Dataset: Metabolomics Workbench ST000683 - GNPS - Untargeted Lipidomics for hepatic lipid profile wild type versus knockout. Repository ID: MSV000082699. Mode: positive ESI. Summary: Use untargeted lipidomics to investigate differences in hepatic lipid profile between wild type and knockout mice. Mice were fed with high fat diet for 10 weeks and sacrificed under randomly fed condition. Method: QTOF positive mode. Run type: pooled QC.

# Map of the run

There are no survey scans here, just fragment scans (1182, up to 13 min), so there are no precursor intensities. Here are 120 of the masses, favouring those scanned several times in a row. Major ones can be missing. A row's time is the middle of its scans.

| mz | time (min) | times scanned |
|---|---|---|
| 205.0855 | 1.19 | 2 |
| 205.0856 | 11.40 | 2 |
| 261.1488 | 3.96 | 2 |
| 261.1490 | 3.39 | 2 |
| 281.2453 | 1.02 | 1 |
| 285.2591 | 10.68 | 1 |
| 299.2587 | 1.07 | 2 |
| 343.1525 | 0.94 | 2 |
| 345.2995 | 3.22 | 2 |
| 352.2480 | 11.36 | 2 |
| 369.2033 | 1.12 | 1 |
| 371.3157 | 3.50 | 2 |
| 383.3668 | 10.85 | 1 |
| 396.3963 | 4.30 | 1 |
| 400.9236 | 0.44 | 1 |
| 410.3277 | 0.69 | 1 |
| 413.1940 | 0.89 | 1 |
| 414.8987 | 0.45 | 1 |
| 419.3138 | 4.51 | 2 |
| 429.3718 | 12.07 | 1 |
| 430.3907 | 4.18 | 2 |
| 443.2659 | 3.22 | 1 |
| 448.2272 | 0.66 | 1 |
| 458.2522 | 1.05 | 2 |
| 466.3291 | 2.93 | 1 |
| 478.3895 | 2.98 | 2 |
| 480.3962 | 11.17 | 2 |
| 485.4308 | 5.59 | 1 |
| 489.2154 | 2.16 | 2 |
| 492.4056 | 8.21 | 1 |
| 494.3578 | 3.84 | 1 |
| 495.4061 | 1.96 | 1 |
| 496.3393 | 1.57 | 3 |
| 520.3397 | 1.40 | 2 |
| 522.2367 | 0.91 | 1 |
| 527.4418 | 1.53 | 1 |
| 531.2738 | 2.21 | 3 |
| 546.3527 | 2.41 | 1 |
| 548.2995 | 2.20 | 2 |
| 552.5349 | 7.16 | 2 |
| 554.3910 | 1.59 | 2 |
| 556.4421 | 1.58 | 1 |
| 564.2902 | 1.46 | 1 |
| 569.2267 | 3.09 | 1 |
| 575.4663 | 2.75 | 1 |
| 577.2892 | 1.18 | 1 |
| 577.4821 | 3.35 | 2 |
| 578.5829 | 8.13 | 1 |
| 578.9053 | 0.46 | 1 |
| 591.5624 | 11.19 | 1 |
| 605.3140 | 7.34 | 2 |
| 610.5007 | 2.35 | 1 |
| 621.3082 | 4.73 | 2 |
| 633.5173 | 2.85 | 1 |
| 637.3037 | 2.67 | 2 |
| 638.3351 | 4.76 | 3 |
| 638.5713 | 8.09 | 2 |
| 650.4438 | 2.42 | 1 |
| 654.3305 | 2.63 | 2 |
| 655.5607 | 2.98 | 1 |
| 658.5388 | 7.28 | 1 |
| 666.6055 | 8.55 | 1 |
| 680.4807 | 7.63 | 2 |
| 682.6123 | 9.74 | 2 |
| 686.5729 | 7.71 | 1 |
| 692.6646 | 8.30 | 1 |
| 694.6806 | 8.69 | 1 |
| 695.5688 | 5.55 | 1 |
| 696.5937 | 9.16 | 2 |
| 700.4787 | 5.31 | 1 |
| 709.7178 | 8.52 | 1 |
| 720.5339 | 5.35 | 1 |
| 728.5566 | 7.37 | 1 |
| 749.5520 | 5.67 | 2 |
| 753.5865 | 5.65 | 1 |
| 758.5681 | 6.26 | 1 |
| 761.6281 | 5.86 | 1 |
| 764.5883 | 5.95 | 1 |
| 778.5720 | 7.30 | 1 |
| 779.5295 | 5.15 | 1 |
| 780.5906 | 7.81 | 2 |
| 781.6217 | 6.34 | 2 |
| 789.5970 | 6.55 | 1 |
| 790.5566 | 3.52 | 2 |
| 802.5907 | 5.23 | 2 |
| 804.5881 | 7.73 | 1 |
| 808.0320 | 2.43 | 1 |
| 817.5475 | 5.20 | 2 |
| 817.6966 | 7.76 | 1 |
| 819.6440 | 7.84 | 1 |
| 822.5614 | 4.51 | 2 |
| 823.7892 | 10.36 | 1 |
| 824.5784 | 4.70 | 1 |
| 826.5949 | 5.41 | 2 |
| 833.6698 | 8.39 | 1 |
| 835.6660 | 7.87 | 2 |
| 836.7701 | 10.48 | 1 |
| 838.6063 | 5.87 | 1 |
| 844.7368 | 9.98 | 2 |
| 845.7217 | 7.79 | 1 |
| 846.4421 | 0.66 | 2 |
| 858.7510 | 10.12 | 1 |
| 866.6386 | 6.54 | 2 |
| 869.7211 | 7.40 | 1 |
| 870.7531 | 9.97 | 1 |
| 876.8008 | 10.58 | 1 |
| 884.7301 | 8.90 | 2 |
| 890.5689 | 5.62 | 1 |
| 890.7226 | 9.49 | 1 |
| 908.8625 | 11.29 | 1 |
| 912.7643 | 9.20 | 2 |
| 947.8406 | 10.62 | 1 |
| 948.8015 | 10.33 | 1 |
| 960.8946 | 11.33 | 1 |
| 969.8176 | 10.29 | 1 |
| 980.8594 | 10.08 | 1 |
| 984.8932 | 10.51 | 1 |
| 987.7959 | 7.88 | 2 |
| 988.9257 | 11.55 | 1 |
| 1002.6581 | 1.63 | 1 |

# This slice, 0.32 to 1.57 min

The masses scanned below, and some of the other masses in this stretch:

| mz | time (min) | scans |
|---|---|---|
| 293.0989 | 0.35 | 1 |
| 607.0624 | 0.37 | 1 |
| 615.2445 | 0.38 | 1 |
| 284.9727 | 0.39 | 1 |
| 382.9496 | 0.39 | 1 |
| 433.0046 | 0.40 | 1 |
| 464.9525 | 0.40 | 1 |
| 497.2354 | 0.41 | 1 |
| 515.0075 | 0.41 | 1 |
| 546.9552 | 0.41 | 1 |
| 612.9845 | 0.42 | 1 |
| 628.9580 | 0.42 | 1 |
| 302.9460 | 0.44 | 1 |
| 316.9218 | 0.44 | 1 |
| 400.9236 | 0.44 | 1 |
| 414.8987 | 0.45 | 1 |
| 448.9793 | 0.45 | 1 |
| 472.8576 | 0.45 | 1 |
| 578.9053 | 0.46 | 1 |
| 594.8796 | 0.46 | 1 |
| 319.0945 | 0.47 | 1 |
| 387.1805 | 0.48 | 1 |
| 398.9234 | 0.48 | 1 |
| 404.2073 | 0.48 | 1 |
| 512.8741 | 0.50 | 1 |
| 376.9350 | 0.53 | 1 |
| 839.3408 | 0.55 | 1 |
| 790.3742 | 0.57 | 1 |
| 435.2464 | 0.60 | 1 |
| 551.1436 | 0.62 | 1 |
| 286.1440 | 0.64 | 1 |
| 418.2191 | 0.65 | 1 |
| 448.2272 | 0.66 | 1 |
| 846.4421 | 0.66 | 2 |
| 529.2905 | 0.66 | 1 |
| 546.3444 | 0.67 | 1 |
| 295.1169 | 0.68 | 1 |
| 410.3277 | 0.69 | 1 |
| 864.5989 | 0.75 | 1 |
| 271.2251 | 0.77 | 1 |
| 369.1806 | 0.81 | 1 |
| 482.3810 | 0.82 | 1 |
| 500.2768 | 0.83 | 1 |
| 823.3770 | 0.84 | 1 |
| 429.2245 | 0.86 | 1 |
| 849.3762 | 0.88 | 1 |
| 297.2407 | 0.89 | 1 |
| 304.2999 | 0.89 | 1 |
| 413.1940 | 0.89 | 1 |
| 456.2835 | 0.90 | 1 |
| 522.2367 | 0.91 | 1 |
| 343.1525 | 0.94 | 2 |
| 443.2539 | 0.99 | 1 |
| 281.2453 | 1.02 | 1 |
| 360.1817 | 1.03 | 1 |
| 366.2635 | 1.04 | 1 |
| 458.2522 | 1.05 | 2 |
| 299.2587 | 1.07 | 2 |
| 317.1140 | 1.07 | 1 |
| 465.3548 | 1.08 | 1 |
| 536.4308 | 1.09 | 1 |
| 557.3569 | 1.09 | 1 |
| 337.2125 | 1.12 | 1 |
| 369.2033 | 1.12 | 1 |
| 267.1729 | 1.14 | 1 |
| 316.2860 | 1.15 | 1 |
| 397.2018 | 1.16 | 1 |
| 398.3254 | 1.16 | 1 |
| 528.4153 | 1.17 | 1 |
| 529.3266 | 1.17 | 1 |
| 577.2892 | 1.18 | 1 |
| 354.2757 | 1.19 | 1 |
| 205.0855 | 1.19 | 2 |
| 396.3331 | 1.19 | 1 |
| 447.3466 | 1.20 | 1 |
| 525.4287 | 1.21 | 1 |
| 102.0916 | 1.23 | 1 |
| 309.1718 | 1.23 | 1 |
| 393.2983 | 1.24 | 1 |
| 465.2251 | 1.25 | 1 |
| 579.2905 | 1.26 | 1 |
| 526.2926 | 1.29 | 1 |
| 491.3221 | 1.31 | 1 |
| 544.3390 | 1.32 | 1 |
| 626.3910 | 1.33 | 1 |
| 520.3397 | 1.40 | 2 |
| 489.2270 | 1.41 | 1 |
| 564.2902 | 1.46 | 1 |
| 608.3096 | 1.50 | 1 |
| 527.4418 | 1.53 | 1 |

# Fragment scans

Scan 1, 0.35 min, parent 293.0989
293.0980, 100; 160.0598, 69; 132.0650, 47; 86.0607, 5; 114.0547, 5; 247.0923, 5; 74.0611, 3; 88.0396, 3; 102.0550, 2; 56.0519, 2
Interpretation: Neutral formula C10H16N2O8 ([M+H]+); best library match EDTA, SMILES O=C(O)CN(CCN(CC(=O)O)CC(=O)O)CC(=O)O.
Peak formulas, by exact mass:
- m/z 74.0611 C3H8NO+
- m/z 86.0607 C4H8NO+
- m/z 88.0396 C3H6NO2+
- m/z 102.0550 C4H8NO2+
- m/z 114.0547 C5H8NO2+
- m/z 132.0650 C5H10NO3+
- m/z 160.0598 C6H10NO4+
- m/z 247.0923 C9H15N2O6+ (CH2O2 lost)
- m/z 293.0980 precursor

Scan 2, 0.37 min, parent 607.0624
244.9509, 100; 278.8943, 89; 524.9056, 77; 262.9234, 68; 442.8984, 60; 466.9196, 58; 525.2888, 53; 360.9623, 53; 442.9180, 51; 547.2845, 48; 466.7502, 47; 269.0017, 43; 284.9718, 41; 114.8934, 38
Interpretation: Likely inorganic or metal-containing ion. (p = 0.65)

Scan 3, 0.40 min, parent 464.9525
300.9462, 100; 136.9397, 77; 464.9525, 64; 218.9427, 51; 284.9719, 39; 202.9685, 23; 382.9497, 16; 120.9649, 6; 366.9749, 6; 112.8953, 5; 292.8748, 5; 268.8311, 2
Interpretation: Likely inorganic or metal-containing ion. (p = 0.80)

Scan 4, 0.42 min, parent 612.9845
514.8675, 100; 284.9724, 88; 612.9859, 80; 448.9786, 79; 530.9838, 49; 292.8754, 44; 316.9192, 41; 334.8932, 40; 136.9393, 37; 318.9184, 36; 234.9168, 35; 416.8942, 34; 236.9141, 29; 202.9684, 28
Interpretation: Likely inorganic or metal-containing ion. (p = 0.80)

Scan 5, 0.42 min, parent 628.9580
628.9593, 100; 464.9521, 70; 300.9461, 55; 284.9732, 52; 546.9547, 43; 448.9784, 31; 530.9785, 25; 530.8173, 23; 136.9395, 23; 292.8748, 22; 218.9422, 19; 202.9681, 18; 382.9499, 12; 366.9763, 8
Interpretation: Likely inorganic or metal-containing ion. (p = 0.80)

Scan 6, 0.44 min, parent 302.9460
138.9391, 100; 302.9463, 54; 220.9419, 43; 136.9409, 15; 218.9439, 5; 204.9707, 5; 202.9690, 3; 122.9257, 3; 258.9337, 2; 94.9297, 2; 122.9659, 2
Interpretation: Likely inorganic or metal-containing ion. (p = 0.80)

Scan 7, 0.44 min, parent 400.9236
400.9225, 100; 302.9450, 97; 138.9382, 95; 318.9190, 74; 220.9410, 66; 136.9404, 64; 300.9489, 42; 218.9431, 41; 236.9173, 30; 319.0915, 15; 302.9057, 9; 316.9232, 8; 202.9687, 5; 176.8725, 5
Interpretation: Likely inorganic or metal-containing ion. (p = 0.80)

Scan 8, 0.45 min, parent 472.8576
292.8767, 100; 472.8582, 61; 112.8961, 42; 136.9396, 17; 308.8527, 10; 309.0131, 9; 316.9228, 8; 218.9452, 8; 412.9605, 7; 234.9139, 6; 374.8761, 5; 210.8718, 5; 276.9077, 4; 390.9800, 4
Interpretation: Likely inorganic or metal-containing ion. (p = 0.80)

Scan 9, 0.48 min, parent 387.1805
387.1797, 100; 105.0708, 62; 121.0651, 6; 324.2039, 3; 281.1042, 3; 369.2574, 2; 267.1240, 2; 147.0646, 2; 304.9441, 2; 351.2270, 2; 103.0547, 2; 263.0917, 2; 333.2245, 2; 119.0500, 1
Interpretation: [M+H]+ of C22H26O6; best candidate, uncertain: Cc1ccc(C2OC3COC(c4ccc(C)cc4)OC3C(C(O)CO)O2)cc1. (p = 0.58).
Peak formulas, by exact mass:
- m/z 105.0708 C8H9+
- m/z 121.0651 C8H9O+
- m/z 387.1797 precursor
Chance of each structure for C22H26O6 [M+H]+:
- 58% Cc1ccc(C2OC3COC(c4ccc(C)cc4)OC3C(C(O)CO)O2)cc1
- 5% Cc1ccc(COC2OC3COC(c4ccc(C)cc4)OC3C(O)C2O)cc1
- 37% none of these

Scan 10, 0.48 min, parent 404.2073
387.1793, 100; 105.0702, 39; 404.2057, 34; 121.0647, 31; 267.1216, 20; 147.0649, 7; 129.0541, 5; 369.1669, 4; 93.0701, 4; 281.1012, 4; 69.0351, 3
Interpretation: Appears at about the same time as scan 9, and together they fit one molecule, C22H26O6, as [M+H]+ there and [M+NH4]+ here. So this ion is probably C22H30NO6+.
Peak formulas, by exact mass:
- m/z 93.0701 C7H9+
- m/z 105.0702 C8H9+
- m/z 121.0647 C8H9O+
- m/z 129.0541 C6H9O3+
- m/z 147.0649 C6H11O4+
- m/z 267.1216 C14H19O5+
- m/z 387.1793 C22H27O6+ (NH3 lost)
- m/z 404.2057 precursor
Chance of each structure for C22H26O6 [M+NH4]+:
- 47% Cc1ccc(C2OC3COC(c4ccc(C)cc4)OC3C(C(O)CO)O2)cc1
- 6% Cc1cccc(C2OC3COC(c4cccc(C)c4)OC3C(C(O)CO)O2)c1
- 5% Cc1ccccc1C1OC2COC(c3ccccc3C)OC2C(C(O)CO)O1
- 4% Cc1ccc(C2OCC(C3OC(c4ccc(C)cc4)OC3C(O)CO)O2)cc1
- 38% none of these

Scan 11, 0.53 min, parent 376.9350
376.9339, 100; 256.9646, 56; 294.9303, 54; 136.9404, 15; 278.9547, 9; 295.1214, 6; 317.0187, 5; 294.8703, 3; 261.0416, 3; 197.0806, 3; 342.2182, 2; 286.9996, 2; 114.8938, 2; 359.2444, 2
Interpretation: Likely inorganic or metal-containing ion. (p = 0.80)

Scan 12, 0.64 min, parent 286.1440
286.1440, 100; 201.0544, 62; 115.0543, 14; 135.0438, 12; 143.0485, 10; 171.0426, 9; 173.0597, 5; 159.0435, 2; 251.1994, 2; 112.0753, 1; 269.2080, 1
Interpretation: Putatively Piperine (C17H19NO3, [M+H]+): O=C(C=CC=Cc1ccc2c(c1)OCO2)N1CCCCC1.
Peak formulas, by exact mass:
- m/z 112.0753 C6H10NO+
- m/z 115.0543 C9H7+
- m/z 135.0438 C8H7O2+
- m/z 143.0485 C10H7O+
- m/z 159.0435 C10H7O2+
- m/z 173.0597 C11H9O2+
- m/z 201.0544 C12H9O3+ (C5H11N lost)
- m/z 286.1440 precursor

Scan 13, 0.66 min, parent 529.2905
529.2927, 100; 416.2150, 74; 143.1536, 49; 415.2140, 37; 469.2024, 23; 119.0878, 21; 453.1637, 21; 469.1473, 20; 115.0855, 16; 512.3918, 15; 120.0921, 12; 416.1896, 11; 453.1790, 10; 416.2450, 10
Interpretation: By mass alone: 143.1536 C8H19N2+. Formula: undetermined. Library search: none.

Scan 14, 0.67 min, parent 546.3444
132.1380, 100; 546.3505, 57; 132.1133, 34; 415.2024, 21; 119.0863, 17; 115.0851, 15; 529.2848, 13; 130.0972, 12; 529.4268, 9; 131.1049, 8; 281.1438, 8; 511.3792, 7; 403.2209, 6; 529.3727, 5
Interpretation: By mass alone: 132.1380 C7H18NO+, 132.1133 C5H14N3O+, 130.0972 C5H12N3O+, 119.0863 C9H11+. Formula: undetermined. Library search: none.

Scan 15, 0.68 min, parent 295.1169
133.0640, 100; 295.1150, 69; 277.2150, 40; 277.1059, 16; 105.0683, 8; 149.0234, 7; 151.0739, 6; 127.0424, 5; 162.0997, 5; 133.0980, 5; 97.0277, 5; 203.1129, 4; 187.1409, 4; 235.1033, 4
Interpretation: Mass differences fit H2O to 277.1059, C6H10O5 to 133.0640. Formula: undetermined. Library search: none.

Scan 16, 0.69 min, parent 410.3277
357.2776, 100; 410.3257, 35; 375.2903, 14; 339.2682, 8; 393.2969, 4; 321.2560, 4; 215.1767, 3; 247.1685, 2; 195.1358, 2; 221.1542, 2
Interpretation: [M+NH4]+ of C24H40O4: ChenoDeoxyCholic acid, CC(CCC(=O)O)C1CCC2C3C(O)CC4CC(O)CCC4(C)C3CCC12C, or an isomer much like it. (p = 0.96).
Peak formulas, by exact mass:
- m/z 339.2682 C24H35O+
- m/z 357.2776 C24H37O2+ (2 H2O + NH3 lost)
- m/z 375.2903 C24H39O3+ (H2O + NH3 lost)
- m/z 410.3257 precursor

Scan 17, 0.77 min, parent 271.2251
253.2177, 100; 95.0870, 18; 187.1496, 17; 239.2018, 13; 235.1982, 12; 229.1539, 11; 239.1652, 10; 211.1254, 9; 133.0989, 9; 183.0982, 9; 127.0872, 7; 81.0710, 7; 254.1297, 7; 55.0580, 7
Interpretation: Likely formula C16H30O3 ([M+H]+, ion C16H31O3+). This scan alone may not settle the call. (p = 0.88).
Peak formulas, by exact mass:
- m/z 239.2018 C15H27O2+ (CH4O lost)
- m/z 253.2177 C16H29O2+ (H2O lost)
Chance of each structure for C16H30O3 [M+H]+:
- 8% 8-Oxohexadecanoic acid, CCCCCCCCC(=O)CCCCCCC(=O)O
- 5% 4-keto palmitic acid, CCCCCCCCCCCCC(=O)CCC(=O)O
- 3% 9-Oxohexadecanoic acid, CCCCCCCC(=O)CCCCCCCC(=O)O
- 84% none of these

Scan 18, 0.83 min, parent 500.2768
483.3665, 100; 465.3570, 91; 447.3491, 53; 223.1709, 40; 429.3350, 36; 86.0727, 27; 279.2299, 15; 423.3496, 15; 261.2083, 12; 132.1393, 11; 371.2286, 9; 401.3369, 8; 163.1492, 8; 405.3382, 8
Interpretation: By mass alone: 163.1492 C12H19+, 132.1393 C7H18NO+. Formula: undetermined. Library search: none.

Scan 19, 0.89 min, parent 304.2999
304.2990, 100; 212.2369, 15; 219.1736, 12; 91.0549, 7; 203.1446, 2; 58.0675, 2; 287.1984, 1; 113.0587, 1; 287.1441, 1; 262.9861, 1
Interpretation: [M]+ of C21H38N: Benzododecinium, CCCCCCCCCCCC[N+](C)(C)Cc1ccccc1, or an isomer much like it. (p = 0.92).
Peak formulas, by exact mass:
- m/z 91.0549 C7H7+
- m/z 212.2369 C14H30N+ (C7H8 lost)
- m/z 304.2990 precursor

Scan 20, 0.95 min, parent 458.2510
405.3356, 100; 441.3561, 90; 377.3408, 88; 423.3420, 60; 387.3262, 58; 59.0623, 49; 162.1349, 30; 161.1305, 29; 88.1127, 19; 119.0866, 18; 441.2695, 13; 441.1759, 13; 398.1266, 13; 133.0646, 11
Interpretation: By mass alone: 119.0866 C9H11+, 88.1127 C5H14N+. Formula: undetermined. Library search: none.

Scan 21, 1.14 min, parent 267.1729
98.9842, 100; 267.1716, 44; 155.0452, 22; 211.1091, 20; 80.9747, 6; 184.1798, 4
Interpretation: C12H27O4P, seen as [M+H]+; assigned to Tributyl phosphate, CCCCOP(=O)(OCCCC)OCCCC. (p = 0.92). Class: Organic phosphoric acids and derivatives.
Peak formulas, by exact mass:
- m/z 98.9842 H4O4P+
- m/z 211.1091 C8H20O4P+ (C4H8 lost)
- m/z 267.1716 precursor
Chance of each structure for C12H27O4P [M+H]+:
- 92% Tributyl phosphate, CCCCOP(=O)(OCCCC)OCCCC
- 8% none of these

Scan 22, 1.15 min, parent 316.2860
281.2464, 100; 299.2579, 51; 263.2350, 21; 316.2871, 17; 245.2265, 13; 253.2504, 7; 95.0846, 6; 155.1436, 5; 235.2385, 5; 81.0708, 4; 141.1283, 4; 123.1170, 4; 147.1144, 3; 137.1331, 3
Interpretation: Likely formula C18H34O3 ([M+NH4]+, ion C18H38NO3+). (p = 0.98).
Peak formulas, by exact mass:
- m/z 81.0708 C6H9+
- m/z 95.0846 C7H11+
- m/z 141.1283 C9H17O+
- m/z 155.1436 C10H19O+
- m/z 245.2265 C18H29+
- m/z 281.2464 C18H33O2+ (H2O + NH3 lost)
- m/z 299.2579 C18H35O3+ (NH3 lost)
- m/z 316.2871 precursor
Chance of each structure for C18H34O3 [M+NH4]+:
- 19% 10-Oxooctadecanoic acid, CCCCCCCCC(=O)CCCCCCCCC(=O)O
- 13% FA 18:1+1O, CCCCCCCCC1OC1CCCCCCCC(=O)O
- 10% 9-Oxooctadecanoic acid, CCCCCCCCCC(=O)CCCCCCCC(=O)O
- 3% 8-oxo-octadecanoic acid, CCCCCCCCCCC(=O)CCCCCCC(=O)O
- 3% 12-Oxooctadecanoic acid, CCCCCCC(=O)CCCCCCCCCCC(=O)O
- 52% none of these

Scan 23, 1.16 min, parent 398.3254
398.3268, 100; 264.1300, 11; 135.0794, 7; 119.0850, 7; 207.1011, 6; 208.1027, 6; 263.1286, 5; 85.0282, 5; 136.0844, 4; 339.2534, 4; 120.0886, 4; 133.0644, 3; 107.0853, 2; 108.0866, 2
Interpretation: Level 3: CAR 16:1 | C23H43NO4 | [M+H]+.
Peak formulas, by exact mass:
- m/z 85.0282 C4H5O2+
- m/z 107.0853 C8H11+
- m/z 119.0850 C9H11+
- m/z 133.0644 C9H9O+
- m/z 207.1011 C12H15O3+
- m/z 339.2534 C20H35O4+ (C3H9N lost)
- m/z 398.3268 precursor

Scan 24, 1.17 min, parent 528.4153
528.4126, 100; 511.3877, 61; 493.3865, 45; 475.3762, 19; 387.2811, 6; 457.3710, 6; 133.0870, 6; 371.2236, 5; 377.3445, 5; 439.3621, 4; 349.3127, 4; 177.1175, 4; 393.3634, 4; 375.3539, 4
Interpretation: Mass differences fit NH3 to 511.3877. Formula: undetermined. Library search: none.

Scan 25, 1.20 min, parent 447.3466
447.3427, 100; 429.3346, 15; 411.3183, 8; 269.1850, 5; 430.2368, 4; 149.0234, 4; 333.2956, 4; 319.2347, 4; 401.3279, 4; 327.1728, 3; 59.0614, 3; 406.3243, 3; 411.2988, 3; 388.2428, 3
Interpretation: Formula: undetermined. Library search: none.

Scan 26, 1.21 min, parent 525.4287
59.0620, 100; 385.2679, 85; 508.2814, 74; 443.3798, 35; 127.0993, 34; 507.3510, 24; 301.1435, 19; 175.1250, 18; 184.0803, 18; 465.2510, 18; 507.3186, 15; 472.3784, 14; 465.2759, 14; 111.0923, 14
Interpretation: By mass alone: 111.0923 C6H11N2+. Formula: undetermined. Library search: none.

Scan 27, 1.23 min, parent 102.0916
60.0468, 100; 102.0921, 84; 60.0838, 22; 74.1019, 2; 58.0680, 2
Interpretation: Tentative composition C5H12NO+.

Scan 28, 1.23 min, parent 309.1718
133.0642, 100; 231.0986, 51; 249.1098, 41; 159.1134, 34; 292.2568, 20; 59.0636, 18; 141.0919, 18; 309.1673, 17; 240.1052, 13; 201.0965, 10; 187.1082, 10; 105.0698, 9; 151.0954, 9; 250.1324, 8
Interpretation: By mass alone: 141.0919 C8H13O2+, 105.0698 C8H9+. Formula: undetermined. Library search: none.

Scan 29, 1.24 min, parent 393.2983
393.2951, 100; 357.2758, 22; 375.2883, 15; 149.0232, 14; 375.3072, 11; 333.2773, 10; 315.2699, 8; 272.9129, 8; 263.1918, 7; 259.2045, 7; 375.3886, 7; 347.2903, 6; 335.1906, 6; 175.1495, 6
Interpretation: Mass differences fit H2O to 375.2883, C2H4O2 to 333.2773. Formula: undetermined. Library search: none.

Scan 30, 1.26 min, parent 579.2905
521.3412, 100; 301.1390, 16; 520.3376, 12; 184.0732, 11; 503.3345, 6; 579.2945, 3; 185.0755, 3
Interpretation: Tentative composition C32H44NaO8+. This scan alone may not settle the call. Some main peaks are unassigned, so the spectrum may be mixed.

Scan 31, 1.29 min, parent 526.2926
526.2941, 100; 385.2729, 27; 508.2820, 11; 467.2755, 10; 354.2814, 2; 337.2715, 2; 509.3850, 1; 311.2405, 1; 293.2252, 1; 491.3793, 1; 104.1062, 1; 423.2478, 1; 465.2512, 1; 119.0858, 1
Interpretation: Level 3: LPE 22:6 | C27H44NO7P | [M+H]+.
Peak formulas, by exact mass:
- m/z 354.2814 C24H36NO+
- m/z 385.2729 C25H37O3+
- m/z 508.2820 C27H43NO6P+ (H2O lost)
- m/z 526.2941 precursor

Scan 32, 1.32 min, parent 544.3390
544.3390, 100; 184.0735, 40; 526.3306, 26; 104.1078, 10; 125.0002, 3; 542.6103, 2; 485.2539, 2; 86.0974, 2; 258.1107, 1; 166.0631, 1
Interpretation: [M+H]+ of LPC 20:4, C28H50NO7P (rule-based lipid annotation).
Peak formulas, by exact mass:
- m/z 86.0974 C5H12N+
- m/z 104.1078 C5H14NO+
- m/z 125.0002 C2H6O4P+
- m/z 184.0735 C5H15NO4P+
- m/z 526.3306 C28H49NO6P+ (H2O lost)
- m/z 544.3390 precursor

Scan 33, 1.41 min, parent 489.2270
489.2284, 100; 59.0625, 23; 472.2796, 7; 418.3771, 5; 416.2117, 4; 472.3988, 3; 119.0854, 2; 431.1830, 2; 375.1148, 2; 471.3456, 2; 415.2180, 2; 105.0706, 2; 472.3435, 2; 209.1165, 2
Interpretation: By mass alone: 119.0854 C9H11+, 105.0706 C8H9+. Formula: undetermined. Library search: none.

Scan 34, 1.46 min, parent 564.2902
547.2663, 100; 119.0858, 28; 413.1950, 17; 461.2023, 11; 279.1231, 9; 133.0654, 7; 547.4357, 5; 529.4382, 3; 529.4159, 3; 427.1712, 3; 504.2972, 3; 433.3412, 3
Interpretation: Tentative composition C33H42NO7+. (p = 0.57).
Peak formulas, by exact mass:
- m/z 119.0858 C9H11+
- m/z 133.0654 C9H9O+
- m/z 279.1231 C15H19O5+
- m/z 413.1950 C24H29O6+
- m/z 547.2663 C33H39O7+ (NH3 lost)

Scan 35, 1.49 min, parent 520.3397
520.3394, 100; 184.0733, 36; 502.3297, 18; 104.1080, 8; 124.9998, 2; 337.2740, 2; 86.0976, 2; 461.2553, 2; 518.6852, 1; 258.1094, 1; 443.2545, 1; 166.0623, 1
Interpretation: LPC 18:2, C26H50NO7P, [M+H]+; lysophosphatidylcholine by its class-specific fragments. The chain is known only by its carbons and double bonds.
Peak formulas, by exact mass:
- m/z 104.1080 C5H14NO+
- m/z 124.9998 C2H6O4P+
- m/z 184.0733 C5H15NO4P+
- m/z 337.2740 C21H37O3+
- m/z 502.3297 C26H49NO6P+ (H2O lost)
- m/z 520.3394 precursor

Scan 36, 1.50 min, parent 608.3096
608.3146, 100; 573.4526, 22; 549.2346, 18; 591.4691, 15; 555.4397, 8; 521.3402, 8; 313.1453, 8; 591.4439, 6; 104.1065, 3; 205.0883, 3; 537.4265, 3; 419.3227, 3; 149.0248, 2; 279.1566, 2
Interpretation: Mass differences fit C3H9N to 549.2346. By mass alone: 104.1065 C5H14NO+. Formula: undetermined. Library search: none.

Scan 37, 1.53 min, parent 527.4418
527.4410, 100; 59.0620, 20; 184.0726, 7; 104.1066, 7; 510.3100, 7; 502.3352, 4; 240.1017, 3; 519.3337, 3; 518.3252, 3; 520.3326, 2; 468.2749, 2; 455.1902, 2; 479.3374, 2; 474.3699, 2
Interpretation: By mass alone: 104.1066 C5H14NO+. Formula: undetermined. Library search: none.

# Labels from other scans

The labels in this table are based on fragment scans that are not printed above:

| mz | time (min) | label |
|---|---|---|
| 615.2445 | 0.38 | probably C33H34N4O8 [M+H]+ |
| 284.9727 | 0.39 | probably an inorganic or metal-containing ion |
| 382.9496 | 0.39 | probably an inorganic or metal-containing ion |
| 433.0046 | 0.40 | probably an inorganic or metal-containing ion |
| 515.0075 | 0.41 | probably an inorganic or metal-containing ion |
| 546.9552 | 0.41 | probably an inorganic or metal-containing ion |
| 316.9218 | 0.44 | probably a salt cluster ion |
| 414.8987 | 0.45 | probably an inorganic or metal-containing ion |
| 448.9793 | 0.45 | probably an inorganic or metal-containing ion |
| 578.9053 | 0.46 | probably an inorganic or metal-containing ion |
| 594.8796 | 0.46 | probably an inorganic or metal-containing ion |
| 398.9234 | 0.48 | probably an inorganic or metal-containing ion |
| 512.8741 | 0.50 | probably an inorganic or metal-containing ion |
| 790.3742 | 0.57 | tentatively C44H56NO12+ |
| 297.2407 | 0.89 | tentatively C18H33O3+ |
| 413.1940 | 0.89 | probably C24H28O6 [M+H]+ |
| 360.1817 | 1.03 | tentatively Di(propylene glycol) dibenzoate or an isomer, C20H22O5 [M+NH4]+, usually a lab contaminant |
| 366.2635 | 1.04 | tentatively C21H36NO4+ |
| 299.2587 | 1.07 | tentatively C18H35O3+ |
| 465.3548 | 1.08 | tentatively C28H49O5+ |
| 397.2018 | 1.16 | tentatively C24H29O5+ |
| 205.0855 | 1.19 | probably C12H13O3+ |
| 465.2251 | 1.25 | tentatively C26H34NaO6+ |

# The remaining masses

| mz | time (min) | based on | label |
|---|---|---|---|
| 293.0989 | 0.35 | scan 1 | putatively EDTA, C10H16N2O8 [M+H]+, usually a lab contaminant |
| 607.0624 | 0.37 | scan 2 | probably an inorganic or metal-containing ion |
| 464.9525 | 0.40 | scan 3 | probably an inorganic or metal-containing ion |
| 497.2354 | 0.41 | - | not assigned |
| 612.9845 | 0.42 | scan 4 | probably an inorganic or metal-containing ion |
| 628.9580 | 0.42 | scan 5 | probably an inorganic or metal-containing ion |
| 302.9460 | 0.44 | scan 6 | probably an inorganic or metal-containing ion |
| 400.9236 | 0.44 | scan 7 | probably an inorganic or metal-containing ion |
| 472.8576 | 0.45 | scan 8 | probably an inorganic or metal-containing ion |
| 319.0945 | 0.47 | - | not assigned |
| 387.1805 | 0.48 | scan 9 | tentatively Cc1ccc(C2OC3COC(c4ccc(C)cc4)OC3C(C(O)CO)O2)cc1, C22H26O6 [M+H]+ |
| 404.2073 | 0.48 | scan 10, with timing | probably [M+NH4]+ of the molecule that gives 387.1805 (C22H26O6) |
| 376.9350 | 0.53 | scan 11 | probably an inorganic or metal-containing ion |
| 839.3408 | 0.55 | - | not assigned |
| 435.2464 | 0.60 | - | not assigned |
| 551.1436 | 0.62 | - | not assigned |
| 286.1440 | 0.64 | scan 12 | putatively Piperine, C17H19NO3 [M+H]+ |
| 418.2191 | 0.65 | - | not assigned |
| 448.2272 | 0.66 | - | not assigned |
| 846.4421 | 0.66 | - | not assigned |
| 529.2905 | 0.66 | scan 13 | not assigned |
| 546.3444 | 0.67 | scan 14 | not assigned |
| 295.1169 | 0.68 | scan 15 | not assigned |
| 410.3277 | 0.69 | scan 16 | ChenoDeoxyCholic acid or an isomer, C24H40O4 [M+NH4]+ |
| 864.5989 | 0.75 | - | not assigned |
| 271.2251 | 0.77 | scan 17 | probably C16H30O3 [M+H]+ |
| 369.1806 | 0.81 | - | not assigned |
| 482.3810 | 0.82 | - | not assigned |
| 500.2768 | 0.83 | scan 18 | not assigned |
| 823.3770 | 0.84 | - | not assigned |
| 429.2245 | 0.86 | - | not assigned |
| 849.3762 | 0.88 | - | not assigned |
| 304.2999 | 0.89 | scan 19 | Benzododecinium or an isomer, C21H38N [M]+, usually a lab contaminant |
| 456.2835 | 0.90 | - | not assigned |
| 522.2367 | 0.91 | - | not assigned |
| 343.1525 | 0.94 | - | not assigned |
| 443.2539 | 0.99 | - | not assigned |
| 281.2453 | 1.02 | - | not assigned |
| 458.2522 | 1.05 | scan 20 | not assigned |
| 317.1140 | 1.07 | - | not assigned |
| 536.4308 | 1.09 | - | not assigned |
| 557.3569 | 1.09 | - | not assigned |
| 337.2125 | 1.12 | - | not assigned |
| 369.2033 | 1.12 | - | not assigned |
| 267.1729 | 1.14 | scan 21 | Tributyl phosphate, C12H27O4P [M+H]+, usually a lab contaminant |
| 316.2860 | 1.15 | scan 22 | probably C18H34O3 [M+NH4]+ |
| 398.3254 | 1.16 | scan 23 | CAR 16:1, C23H43NO4 [M+H]+ |
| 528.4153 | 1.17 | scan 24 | not assigned |
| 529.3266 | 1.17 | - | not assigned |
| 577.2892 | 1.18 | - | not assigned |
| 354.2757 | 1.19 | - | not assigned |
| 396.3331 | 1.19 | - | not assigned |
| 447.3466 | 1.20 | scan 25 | not assigned |
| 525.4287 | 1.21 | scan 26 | not assigned |
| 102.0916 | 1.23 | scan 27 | tentatively C5H12NO+ |
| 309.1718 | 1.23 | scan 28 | not assigned |
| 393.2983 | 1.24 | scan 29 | not assigned |
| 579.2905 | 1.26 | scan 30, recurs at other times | tentatively C32H44NaO8+ (the spectrum may be mixed) (perhaps background, or a peak's tail) |
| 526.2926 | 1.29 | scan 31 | LPE 22:6, C27H44NO7P [M+H]+ |
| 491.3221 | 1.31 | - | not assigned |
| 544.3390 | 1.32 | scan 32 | LPC 20:4, C28H50NO7P [M+H]+ |
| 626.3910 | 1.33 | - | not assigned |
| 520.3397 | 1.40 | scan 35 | LPC 18:2, C26H50NO7P [M+H]+ |
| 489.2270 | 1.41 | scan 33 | not assigned |
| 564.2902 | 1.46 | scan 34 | tentatively C33H42NO7+ |
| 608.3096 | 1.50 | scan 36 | not assigned |
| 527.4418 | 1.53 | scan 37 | not assigned |

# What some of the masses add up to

- At 0.48 min, 2 masses probably come from one molecule, tentatively Cc1ccc(C2OC3COC(c4ccc(C)cc4)OC3C(C(O)CO)O2)cc1 (C22H26O6): 387.1805 [M+H]+ and 404.2073 [M+NH4]+.